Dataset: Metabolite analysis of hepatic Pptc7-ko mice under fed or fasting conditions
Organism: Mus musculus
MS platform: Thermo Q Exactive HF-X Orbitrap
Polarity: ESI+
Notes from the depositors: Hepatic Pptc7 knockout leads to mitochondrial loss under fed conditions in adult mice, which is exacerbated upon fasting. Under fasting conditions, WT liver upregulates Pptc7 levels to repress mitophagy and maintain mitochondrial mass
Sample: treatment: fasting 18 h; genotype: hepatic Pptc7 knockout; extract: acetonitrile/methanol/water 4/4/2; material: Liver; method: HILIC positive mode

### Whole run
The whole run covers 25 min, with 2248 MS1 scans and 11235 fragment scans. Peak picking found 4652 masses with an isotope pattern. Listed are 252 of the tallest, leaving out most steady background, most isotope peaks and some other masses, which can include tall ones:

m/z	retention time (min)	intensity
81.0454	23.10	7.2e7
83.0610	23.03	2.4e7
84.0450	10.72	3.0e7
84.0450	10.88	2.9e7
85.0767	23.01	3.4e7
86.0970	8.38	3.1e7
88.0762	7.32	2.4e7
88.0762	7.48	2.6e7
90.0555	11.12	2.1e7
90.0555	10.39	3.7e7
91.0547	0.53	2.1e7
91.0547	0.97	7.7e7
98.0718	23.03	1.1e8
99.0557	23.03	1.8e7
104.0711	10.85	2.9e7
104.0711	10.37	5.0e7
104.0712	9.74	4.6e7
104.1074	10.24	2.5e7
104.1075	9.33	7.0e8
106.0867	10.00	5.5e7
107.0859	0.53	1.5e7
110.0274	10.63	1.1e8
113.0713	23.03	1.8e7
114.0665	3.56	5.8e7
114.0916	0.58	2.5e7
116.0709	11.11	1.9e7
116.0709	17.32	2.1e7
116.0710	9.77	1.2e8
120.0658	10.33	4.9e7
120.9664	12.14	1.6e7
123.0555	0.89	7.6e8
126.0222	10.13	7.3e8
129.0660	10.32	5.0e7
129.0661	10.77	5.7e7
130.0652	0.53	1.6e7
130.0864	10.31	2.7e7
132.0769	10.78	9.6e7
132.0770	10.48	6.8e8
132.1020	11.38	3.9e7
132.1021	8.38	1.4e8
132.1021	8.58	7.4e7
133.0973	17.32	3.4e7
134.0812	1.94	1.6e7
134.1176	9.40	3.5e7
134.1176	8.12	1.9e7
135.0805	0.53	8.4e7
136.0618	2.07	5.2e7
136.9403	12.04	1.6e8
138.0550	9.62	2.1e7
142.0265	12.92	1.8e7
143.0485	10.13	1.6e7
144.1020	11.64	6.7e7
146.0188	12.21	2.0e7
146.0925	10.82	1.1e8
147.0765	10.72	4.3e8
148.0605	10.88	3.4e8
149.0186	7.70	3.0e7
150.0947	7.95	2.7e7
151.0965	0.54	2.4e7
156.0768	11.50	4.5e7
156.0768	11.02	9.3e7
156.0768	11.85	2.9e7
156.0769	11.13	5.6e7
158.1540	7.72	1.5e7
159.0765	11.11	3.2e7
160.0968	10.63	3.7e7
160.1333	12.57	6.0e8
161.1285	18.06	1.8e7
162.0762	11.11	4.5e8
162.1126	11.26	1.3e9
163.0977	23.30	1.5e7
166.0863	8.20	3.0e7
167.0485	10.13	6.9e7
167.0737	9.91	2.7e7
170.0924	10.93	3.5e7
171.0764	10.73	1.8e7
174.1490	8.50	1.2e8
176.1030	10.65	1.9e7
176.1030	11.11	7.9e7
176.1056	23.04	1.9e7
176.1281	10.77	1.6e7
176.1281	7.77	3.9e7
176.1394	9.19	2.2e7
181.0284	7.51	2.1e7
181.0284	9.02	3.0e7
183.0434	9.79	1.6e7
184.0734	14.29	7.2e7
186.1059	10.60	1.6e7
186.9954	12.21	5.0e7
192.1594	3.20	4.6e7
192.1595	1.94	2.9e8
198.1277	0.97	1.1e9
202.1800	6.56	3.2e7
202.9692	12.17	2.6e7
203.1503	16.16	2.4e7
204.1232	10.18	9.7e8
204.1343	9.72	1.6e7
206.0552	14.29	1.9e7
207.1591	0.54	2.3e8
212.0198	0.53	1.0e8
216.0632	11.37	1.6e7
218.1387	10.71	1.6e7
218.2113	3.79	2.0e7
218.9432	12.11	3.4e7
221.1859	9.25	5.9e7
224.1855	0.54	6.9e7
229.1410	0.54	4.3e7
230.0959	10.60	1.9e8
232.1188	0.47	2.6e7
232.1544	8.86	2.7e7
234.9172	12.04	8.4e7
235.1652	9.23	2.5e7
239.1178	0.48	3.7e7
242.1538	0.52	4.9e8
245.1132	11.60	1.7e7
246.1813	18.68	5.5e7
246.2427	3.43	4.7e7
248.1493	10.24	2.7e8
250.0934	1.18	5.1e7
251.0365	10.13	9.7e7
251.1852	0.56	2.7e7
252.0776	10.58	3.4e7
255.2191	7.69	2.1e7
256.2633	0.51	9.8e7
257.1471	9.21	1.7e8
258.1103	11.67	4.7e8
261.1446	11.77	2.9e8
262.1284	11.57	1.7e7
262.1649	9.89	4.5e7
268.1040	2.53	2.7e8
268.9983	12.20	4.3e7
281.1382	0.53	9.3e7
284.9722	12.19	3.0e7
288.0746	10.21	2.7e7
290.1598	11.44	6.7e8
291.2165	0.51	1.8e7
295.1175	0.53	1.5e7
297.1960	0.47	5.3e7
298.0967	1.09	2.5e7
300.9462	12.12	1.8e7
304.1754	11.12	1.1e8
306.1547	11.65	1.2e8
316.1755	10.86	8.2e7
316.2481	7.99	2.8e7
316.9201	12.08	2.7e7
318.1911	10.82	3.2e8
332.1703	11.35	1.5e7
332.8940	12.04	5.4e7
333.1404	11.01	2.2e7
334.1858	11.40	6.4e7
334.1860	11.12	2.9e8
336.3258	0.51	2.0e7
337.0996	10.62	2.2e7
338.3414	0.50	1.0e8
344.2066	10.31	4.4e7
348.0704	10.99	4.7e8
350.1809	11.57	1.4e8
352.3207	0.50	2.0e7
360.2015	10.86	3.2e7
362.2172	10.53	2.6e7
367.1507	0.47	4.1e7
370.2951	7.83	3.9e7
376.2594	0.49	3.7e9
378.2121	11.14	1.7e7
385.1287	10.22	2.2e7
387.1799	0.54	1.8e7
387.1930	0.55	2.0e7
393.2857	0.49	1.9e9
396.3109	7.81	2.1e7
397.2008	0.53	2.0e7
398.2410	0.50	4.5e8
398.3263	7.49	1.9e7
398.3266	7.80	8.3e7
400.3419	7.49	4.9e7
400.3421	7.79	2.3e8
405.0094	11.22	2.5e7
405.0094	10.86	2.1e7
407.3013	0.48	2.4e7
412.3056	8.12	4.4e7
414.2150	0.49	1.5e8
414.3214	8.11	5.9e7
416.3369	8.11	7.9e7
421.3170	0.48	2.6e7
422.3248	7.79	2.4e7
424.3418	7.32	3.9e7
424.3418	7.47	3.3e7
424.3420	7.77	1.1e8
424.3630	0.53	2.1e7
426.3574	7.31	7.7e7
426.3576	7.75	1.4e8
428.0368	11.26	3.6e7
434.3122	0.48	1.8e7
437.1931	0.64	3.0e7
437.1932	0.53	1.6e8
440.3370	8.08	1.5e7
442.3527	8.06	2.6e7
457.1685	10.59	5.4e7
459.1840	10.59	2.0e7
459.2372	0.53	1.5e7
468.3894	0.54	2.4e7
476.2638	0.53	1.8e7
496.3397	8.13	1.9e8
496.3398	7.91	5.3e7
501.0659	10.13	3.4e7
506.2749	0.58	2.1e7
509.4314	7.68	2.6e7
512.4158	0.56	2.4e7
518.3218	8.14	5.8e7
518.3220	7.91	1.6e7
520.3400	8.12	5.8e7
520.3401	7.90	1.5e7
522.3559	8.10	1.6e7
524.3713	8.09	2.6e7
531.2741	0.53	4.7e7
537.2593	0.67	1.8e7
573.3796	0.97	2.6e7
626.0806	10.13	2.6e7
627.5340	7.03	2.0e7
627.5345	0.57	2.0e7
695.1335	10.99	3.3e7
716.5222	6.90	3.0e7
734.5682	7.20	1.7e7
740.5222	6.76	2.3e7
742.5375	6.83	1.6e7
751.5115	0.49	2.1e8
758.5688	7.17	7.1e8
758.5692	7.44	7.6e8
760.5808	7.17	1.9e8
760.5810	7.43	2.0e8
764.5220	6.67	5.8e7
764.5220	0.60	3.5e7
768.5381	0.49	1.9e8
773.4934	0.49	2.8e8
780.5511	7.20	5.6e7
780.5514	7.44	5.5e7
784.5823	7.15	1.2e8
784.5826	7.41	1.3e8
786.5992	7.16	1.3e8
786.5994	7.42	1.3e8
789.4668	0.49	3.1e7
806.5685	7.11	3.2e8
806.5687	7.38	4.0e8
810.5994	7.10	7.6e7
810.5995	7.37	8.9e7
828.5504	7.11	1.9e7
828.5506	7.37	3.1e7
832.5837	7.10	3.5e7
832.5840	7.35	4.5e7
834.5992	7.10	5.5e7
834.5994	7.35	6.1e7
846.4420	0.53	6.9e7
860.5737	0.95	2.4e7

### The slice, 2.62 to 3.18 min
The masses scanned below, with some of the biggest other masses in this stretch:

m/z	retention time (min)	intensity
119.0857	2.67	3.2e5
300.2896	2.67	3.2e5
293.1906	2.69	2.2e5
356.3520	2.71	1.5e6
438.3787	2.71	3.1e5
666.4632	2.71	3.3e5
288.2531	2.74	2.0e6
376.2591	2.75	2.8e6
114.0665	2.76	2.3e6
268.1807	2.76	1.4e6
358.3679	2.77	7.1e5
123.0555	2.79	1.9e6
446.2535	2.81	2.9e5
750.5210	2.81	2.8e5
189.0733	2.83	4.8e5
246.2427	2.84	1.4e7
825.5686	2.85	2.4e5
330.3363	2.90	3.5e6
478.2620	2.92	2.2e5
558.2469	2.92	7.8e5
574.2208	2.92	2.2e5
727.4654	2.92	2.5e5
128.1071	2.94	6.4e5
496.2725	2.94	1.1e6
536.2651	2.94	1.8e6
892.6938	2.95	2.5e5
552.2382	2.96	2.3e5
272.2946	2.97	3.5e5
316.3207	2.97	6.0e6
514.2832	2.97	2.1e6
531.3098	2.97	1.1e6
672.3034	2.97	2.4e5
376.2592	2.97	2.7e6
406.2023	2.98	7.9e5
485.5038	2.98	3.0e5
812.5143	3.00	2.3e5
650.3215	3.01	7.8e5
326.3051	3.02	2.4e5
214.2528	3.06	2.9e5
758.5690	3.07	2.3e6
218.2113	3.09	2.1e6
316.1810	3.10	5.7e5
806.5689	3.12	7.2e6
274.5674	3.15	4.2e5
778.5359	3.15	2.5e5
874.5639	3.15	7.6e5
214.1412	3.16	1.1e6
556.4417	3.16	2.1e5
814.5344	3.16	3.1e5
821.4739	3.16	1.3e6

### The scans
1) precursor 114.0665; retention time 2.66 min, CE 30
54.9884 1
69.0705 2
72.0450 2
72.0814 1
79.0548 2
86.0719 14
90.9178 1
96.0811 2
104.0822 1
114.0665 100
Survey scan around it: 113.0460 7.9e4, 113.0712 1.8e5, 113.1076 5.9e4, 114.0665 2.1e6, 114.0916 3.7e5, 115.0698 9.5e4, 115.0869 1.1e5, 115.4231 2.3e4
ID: [M+H]+ of C4H7N3O; a weak lead is Creatinine, CN1CC(=O)NC1=N or something close to it. Class: Carboxylic acids and derivatives.
Ranked candidates: 0.27 Creatinine, CN1CC(=O)NC1=N as [M+H]+ | 0.07 Creatine, CN(CC(=O)O)C(=N)N as [M+H-H2O]+ | 0.66 something else
Annotated peaks: 72.0450 = C3H6NO+ (CH2N2 lost) | 86.0719 = C3H8N3+ (CO lost) | 114.0665 = C4H8N3O+ precursor

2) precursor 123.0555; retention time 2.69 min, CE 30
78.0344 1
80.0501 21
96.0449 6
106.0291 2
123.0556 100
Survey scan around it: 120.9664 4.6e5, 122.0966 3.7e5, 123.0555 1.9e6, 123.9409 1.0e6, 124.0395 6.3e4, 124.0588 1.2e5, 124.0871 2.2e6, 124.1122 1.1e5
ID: Likely Nicotinamide, NC(=O)c1cccnc1 or a close isomer (C6H6N2O, [M+H]+). Class: Pyridines and derivatives.
Ranked candidates for C6H6N2O [M+H]+: 0.45 Nicotinamide, NC(=O)c1cccnc1 | 0.55 something else
Annotated peaks: 78.0344 = C5H4N+ (CH3NO lost) | 80.0501 = C5H6N+ (HNCO lost) | 96.0449 = C5H6NO+ (HCN lost) | 106.0291 = C6H4NO+ (NH3 lost) | 123.0556 = C6H7N2O+ precursor

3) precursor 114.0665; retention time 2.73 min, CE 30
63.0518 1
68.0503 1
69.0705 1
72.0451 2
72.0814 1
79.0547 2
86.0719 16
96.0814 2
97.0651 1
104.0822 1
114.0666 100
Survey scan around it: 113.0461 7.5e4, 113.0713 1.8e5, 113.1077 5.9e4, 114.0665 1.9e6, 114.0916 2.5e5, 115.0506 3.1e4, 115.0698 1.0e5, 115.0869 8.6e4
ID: [M+H]+ of C4H7N3O; a weak lead is Creatinine, CN1CC(=O)NC1=N or something close to it.
Ranked candidates: 0.27 Creatinine, CN1CC(=O)NC1=N as [M+H]+ | 0.07 Creatine, CN(CC(=O)O)C(=N)N as [M+H-H2O]+ | 0.66 something else
Annotated peaks: 72.0451 = C3H6NO+ (CH2N2 lost) | 86.0719 = C3H8N3+ (CO lost) | 114.0666 = C4H8N3O+ precursor

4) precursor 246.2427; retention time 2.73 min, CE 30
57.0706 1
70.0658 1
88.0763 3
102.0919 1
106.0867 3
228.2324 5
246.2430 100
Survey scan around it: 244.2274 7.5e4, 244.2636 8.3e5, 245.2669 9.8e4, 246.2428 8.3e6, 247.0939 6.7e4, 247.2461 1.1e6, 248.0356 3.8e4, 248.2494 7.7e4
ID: Composition C14H32NO2+; not identified further.
Annotated peaks: 57.0706 = C4H9+ (C10H23NO2 lost) | 228.2324 = C14H30NO+ (H2O lost) | 246.2430 = C14H32NO2+ precursor

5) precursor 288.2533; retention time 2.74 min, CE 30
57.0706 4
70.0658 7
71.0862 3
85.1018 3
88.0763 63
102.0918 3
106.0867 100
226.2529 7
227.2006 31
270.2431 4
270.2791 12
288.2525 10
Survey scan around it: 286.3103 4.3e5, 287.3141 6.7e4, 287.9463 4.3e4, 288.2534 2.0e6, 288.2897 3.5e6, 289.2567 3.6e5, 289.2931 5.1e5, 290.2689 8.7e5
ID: C16H33NO3, seen as [M+H]+. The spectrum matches Lauryl diethanolamide, CCCCCCCCCCCC(=O)N(CCO)CCO (MSI level 2). The spectrum does not place double bonds or branches.
Annotated peaks: 57.0706 = C4H9+ | 70.0658 = C4H8N+ | 71.0862 = C5H11+ | 85.1018 = C6H13+ | 88.0763 = C4H10NO+ | 106.0867 = C4H12NO2+ (C12H22O lost) | 227.2006 = C14H27O2+ (C2H7NO lost) | 270.2431 = C16H32NO2+ (H2O lost) | 288.2525 = C16H34NO3+ precursor

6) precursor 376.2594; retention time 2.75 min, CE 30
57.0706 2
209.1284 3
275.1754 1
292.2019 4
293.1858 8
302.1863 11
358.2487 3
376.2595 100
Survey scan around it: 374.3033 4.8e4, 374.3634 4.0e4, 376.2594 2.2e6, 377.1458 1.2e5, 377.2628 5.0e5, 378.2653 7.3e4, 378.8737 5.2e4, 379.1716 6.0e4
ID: Composition C21H34N3O3+; not identified further.
Annotated peaks: 57.0706 = C4H9+ | 209.1284 = C11H17N2O2+ (C10H17NO lost) | 275.1754 = C16H23N2O2+ (C5H11NO lost) | 292.2019 = C16H26N3O2+ (C5H8O lost) | 293.1858 = C16H25N2O3+ (C5H9N lost) | 302.1863 = C17H24N3O2+ (C4H10O lost) | 358.2487 = C21H32N3O2+ (H2O lost) | 376.2595 = C21H34N3O3+ precursor

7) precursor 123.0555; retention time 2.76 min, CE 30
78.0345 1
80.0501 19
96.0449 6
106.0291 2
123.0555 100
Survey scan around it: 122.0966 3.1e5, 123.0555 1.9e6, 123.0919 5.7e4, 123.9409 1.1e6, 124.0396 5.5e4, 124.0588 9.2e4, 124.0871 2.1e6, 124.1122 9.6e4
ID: Likely Nicotinamide, NC(=O)c1cccnc1 or a close isomer (C6H6N2O, [M+H]+). Class: Pyridines and derivatives.
Ranked candidates for C6H6N2O [M+H]+: 0.45 Nicotinamide, NC(=O)c1cccnc1 | 0.55 something else
Annotated peaks: 78.0345 = C5H4N+ (CH3NO lost) | 80.0501 = C5H6N+ (HNCO lost) | 96.0449 = C5H6NO+ (HCN lost) | 106.0291 = C6H4NO+ (NH3 lost) | 123.0555 = C6H7N2O+ precursor

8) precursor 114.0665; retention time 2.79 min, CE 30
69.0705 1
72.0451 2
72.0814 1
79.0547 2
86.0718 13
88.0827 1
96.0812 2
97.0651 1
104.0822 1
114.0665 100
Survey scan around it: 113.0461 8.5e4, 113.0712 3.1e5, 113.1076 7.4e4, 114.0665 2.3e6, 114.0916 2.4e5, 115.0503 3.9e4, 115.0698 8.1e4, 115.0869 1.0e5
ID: [M+H]+ of C4H7N3O; a weak lead is Creatinine, CN1CC(=O)NC1=N or something close to it. Class: Carboxylic acids and derivatives.
Ranked candidates: 0.27 Creatinine, CN1CC(=O)NC1=N as [M+H]+ | 0.07 Creatine, CN(CC(=O)O)C(=N)N as [M+H-H2O]+ | 0.66 something else
Annotated peaks: 72.0451 = C3H6NO+ (CH2N2 lost) | 86.0718 = C3H8N3+ (CO lost) | 114.0665 = C4H8N3O+ precursor

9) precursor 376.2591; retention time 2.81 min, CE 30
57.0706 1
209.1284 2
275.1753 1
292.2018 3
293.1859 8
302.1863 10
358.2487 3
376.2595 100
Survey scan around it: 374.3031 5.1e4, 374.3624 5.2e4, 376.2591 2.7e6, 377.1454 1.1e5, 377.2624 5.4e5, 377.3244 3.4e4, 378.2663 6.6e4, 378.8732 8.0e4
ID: [M+H]+ of C21H33N3O3, probably CC(C)(C)C(=O)Nc1cc(NC(=O)C(C)(C)C)cc(NC(=O)C(C)(C)C)c1. Class: Benzene and substituted derivatives.
Ranked candidates for C21H33N3O3 [M+H]+: 0.76 CC(C)(C)C(=O)Nc1cc(NC(=O)C(C)(C)C)cc(NC(=O)C(C)(C)C)c1 | 0.24 something else
Annotated peaks: 57.0706 = C4H9+ from *C(C)(C)C | 209.1284 = C11H17N2O2+ (C10H17NO lost) | 275.1753 = C16H23N2O2+ from *c1cc(NC(=O)C(C)(C)C)cc(NC(=O)C(C)(C)C)c1 | 292.2018 = C16H26N3O2+ from *Nc1cc(NC(=O)C(C)(C)C)cc(NC(=O)C(C)(C)C)c1 | 293.1859 = C16H25N2O3+ (C5H9N lost) | 302.1863 = C17H24N3O2+ (C4H10O lost) | 358.2487 = C21H32N3O2+ (H2O lost) | 376.2595 = C21H34N3O3+ precursor

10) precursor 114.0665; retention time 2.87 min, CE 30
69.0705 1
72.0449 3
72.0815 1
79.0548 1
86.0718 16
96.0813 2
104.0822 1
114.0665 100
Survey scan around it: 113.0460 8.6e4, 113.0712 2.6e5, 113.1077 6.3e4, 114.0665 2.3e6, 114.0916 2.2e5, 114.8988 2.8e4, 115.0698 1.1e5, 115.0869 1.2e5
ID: [M+H]+ of C4H7N3O; a weak lead is Creatinine, CN1CC(=O)NC1=N or something close to it.
Ranked candidates: 0.27 Creatinine, CN1CC(=O)NC1=N as [M+H]+ | 0.07 Creatine, CN(CC(=O)O)C(=N)N as [M+H-H2O]+ | 0.66 something else
Annotated peaks: 72.0449 = C3H6NO+ (CH2N2 lost) | 86.0718 = C3H8N3+ (CO lost) | 114.0665 = C4H8N3O+ precursor

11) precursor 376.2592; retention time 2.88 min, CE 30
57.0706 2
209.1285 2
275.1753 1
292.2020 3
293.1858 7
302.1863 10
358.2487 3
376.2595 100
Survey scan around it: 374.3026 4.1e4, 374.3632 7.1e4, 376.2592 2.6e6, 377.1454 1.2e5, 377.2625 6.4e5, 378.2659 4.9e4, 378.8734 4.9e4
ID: [M+H]+ of C21H33N3O3, probably CC(C)(C)C(=O)Nc1cc(NC(=O)C(C)(C)C)cc(NC(=O)C(C)(C)C)c1. Class: Benzene and substituted derivatives.
Ranked candidates for C21H33N3O3 [M+H]+: 0.76 CC(C)(C)C(=O)Nc1cc(NC(=O)C(C)(C)C)cc(NC(=O)C(C)(C)C)c1 | 0.24 something else
Annotated peaks: 57.0706 = C4H9+ from *C(C)(C)C | 209.1285 = C11H17N2O2+ (C10H17NO lost) | 275.1753 = C16H23N2O2+ from *c1cc(NC(=O)C(C)(C)C)cc(NC(=O)C(C)(C)C)c1 | 292.2020 = C16H26N3O2+ from *Nc1cc(NC(=O)C(C)(C)C)cc(NC(=O)C(C)(C)C)c1 | 293.1858 = C16H25N2O3+ (C5H9N lost) | 302.1863 = C17H24N3O2+ (C4H10O lost) | 358.2487 = C21H32N3O2+ (H2O lost) | 376.2595 = C21H34N3O3+ precursor

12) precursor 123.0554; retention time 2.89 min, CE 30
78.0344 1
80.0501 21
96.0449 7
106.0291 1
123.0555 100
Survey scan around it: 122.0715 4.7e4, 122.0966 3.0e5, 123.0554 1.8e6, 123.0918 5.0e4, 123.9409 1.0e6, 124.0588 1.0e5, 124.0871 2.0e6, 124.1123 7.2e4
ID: Likely Nicotinamide, NC(=O)c1cccnc1 or a close isomer (C6H6N2O, [M+H]+).
Ranked candidates for C6H6N2O [M+H]+: 0.45 Nicotinamide, NC(=O)c1cccnc1 | 0.55 something else
Annotated peaks: 78.0344 = C5H4N+ (CH3NO lost) | 80.0501 = C5H6N+ (HNCO lost) | 96.0449 = C5H6NO+ (HCN lost) | 106.0291 = C6H4NO+ (NH3 lost) | 123.0555 = C6H7N2O+ precursor

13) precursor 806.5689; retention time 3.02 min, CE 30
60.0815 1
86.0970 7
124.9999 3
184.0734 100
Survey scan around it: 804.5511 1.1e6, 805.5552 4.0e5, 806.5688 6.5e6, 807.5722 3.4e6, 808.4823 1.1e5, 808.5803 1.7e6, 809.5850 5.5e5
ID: Lipid PC 38:6 (C46H80NO8P, [M+H]+); chains and positions are not fixed.
Annotated peaks: 86.0970 = C5H12N+ | 184.0734 = C5H15NO4P+

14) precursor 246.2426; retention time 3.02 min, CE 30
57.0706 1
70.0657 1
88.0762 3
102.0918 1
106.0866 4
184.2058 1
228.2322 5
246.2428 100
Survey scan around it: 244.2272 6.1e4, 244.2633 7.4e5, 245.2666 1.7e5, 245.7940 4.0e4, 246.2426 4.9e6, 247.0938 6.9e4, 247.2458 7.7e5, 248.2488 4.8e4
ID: Composition C14H32NO2+; not identified further.
Annotated peaks: 57.0706 = C4H9+ (C10H23NO2 lost) | 184.2058 = C12H26N+ (C2H6O2 lost) | 228.2322 = C14H30NO+ (H2O lost) | 246.2428 = C14H32NO2+ precursor

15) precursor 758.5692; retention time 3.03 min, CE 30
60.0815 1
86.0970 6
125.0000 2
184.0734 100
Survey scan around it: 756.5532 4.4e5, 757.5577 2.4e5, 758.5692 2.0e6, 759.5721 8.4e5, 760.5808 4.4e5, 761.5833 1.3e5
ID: Lipid PC 34:2 (C42H80NO8P, [M+H]+); chains and positions are not fixed.
Annotated peaks: 86.0970 = C5H12N+ | 184.0734 = C5H15NO4P+

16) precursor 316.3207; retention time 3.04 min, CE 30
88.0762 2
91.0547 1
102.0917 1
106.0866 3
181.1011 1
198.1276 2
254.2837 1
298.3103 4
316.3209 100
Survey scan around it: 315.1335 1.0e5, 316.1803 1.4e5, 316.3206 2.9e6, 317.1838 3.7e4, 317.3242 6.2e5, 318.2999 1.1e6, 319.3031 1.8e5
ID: Composition C19H42NO2+; not identified further.
Annotated peaks: 88.0762 = C4H10NO+ | 102.0917 = C5H12NO+ | 106.0866 = C4H12NO2+ | 298.3103 = C19H40NO+ (H2O lost) | 316.3209 = C19H42NO2+ precursor

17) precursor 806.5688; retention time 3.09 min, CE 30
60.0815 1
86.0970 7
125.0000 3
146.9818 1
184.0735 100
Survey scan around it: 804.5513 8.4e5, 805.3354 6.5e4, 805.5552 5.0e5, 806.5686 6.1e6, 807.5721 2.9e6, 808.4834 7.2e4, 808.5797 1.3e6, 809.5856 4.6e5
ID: PC 38:6, C46H80NO8P, [M+H]+; phosphatidylcholine by its class-specific fragments.
Annotated peaks: 86.0970 = C5H12N+ | 184.0735 = C5H15NO4P+

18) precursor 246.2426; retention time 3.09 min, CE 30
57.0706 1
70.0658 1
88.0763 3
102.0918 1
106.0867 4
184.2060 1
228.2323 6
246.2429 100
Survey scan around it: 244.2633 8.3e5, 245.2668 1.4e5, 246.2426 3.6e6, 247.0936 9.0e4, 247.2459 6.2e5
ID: Composition C14H32NO2+; not identified further.
Annotated peaks: 57.0706 = C4H9+ (C10H23NO2 lost) | 184.2060 = C12H26N+ (C2H6O2 lost) | 228.2323 = C14H30NO+ (H2O lost) | 246.2429 = C14H32NO2+ precursor

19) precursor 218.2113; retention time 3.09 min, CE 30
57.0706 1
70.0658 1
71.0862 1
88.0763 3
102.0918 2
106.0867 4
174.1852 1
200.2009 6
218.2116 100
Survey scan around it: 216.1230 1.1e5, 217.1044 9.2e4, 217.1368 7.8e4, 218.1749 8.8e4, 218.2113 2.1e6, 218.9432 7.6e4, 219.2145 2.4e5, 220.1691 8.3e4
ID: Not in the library, but it fragments like Lauryldiethanolamine (CCCCCCCCCCCCN(CCO)CCO) offset by -56.0626 = -C4H8. Formula C12H27NO2, [M+H]+. Treat the relationship as a lead only.
Annotated peaks: 57.0706 = C4H9+ (C8H19NO2 lost) | 70.0658 = C4H8N+ | 71.0862 = C5H11+ (C7H17NO2 lost) | 88.0763 = C4H10NO+ (C8H18O lost) | 102.0918 = C5H12NO+ (C7H16O lost) | 106.0867 = C4H12NO2+ (C8H16 lost) | 174.1852 = C10H24NO+ (C2H4O lost) | 200.2009 = C12H26NO+ (H2O lost) | 218.2116 = C12H28NO2+ precursor

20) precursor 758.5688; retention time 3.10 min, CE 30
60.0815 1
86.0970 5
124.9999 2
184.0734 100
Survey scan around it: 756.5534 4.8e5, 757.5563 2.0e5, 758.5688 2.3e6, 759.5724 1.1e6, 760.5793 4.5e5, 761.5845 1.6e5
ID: Lipid PC 34:2 (C42H80NO8P, [M+H]+); chains and positions are not fixed.
Annotated peaks: 86.0970 = C5H12N+ | 184.0734 = C5H15NO4P+

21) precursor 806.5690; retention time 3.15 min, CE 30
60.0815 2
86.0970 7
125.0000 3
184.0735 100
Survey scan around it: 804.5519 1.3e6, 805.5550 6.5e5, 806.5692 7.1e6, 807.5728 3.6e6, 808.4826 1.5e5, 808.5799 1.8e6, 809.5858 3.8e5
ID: Lipid PC 38:6 (C46H80NO8P, [M+H]+); chains and positions are not fixed.
Annotated peaks: 86.0970 = C5H12N+ | 184.0735 = C5H15NO4P+

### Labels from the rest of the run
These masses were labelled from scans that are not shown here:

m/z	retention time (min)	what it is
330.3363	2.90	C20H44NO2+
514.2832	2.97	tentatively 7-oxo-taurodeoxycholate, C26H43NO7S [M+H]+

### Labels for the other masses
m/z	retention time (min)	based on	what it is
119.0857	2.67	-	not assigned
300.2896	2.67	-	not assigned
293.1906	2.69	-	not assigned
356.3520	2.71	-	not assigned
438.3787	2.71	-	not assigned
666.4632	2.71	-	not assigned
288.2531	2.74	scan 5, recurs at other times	putatively Lauryl diethanolamide or an isomer, C16H33NO3 [M+H]+, usually a lab contaminant (perhaps background, or a peak's tail)
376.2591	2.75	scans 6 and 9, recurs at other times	likely CC(C)(C)C(=O)Nc1cc(NC(=O)C(C)(C)C)cc(NC(=O)C(C)(C)C)c1, C21H33N3O3 [M+H]+, usually a lab contaminant (perhaps background, or a peak's tail)
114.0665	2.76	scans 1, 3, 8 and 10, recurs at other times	tentatively Creatinine or an isomer, C4H7N3O [M+H]+ (perhaps background, or a peak's tail)
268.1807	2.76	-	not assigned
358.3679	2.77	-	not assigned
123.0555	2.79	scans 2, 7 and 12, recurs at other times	likely Nicotinamide or an isomer, C6H6N2O [M+H]+ (perhaps background, or a peak's tail)
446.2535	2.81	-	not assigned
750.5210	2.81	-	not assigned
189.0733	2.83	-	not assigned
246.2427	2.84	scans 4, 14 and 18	C14H32NO2+
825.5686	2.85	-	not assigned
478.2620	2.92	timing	probably [M+H-2H2O]+ of the molecule that gives 514.2832 (tentatively 7-oxo-taurodeoxycholate)
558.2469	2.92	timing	probably [M+2Na-H]+ of the molecule that gives 514.2832 (tentatively 7-oxo-taurodeoxycholate)
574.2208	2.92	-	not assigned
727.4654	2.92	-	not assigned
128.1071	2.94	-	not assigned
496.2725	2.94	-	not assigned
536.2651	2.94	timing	probably [M+Na]+ of the molecule that gives 514.2832 (tentatively 7-oxo-taurodeoxycholate)
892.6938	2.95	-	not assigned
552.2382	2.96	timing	probably [M+K]+ of the molecule that gives 514.2832 (tentatively 7-oxo-taurodeoxycholate)
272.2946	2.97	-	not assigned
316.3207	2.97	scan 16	C19H42NO2+
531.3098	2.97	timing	probably [M+NH4]+ of the molecule that gives 514.2832 (tentatively 7-oxo-taurodeoxycholate)
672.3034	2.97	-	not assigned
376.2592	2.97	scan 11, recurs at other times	likely CC(C)(C)C(=O)Nc1cc(NC(=O)C(C)(C)C)cc(NC(=O)C(C)(C)C)c1, C21H33N3O3 [M+H]+, usually a lab contaminant (perhaps background, or a peak's tail)
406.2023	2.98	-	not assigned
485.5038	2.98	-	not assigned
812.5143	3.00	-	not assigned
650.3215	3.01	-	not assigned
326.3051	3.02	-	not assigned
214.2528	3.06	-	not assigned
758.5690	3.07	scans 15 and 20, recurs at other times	PC 34:2, C42H80NO8P [M+H]+ (perhaps background, or a peak's tail)
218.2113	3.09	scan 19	probably C12H27NO2 [M+H]+
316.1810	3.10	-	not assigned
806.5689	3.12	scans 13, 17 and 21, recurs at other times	PC 38:6, C46H80NO8P [M+H]+ (perhaps background, or a peak's tail)
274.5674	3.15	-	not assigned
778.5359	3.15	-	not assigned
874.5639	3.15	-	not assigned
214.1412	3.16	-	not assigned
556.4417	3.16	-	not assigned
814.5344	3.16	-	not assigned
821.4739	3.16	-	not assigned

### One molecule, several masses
- At 2.97 min, 6 masses probably come from one molecule, tentatively 7-oxo-taurodeoxycholate (C26H43NO7S): 514.2832 [M+H]+, 536.2651 [M+Na]+, 531.3098 [M+NH4]+, 552.2382 [M+K]+, 478.2620 [M+H-2H2O]+ and 558.2469 [M+2Na-H]+.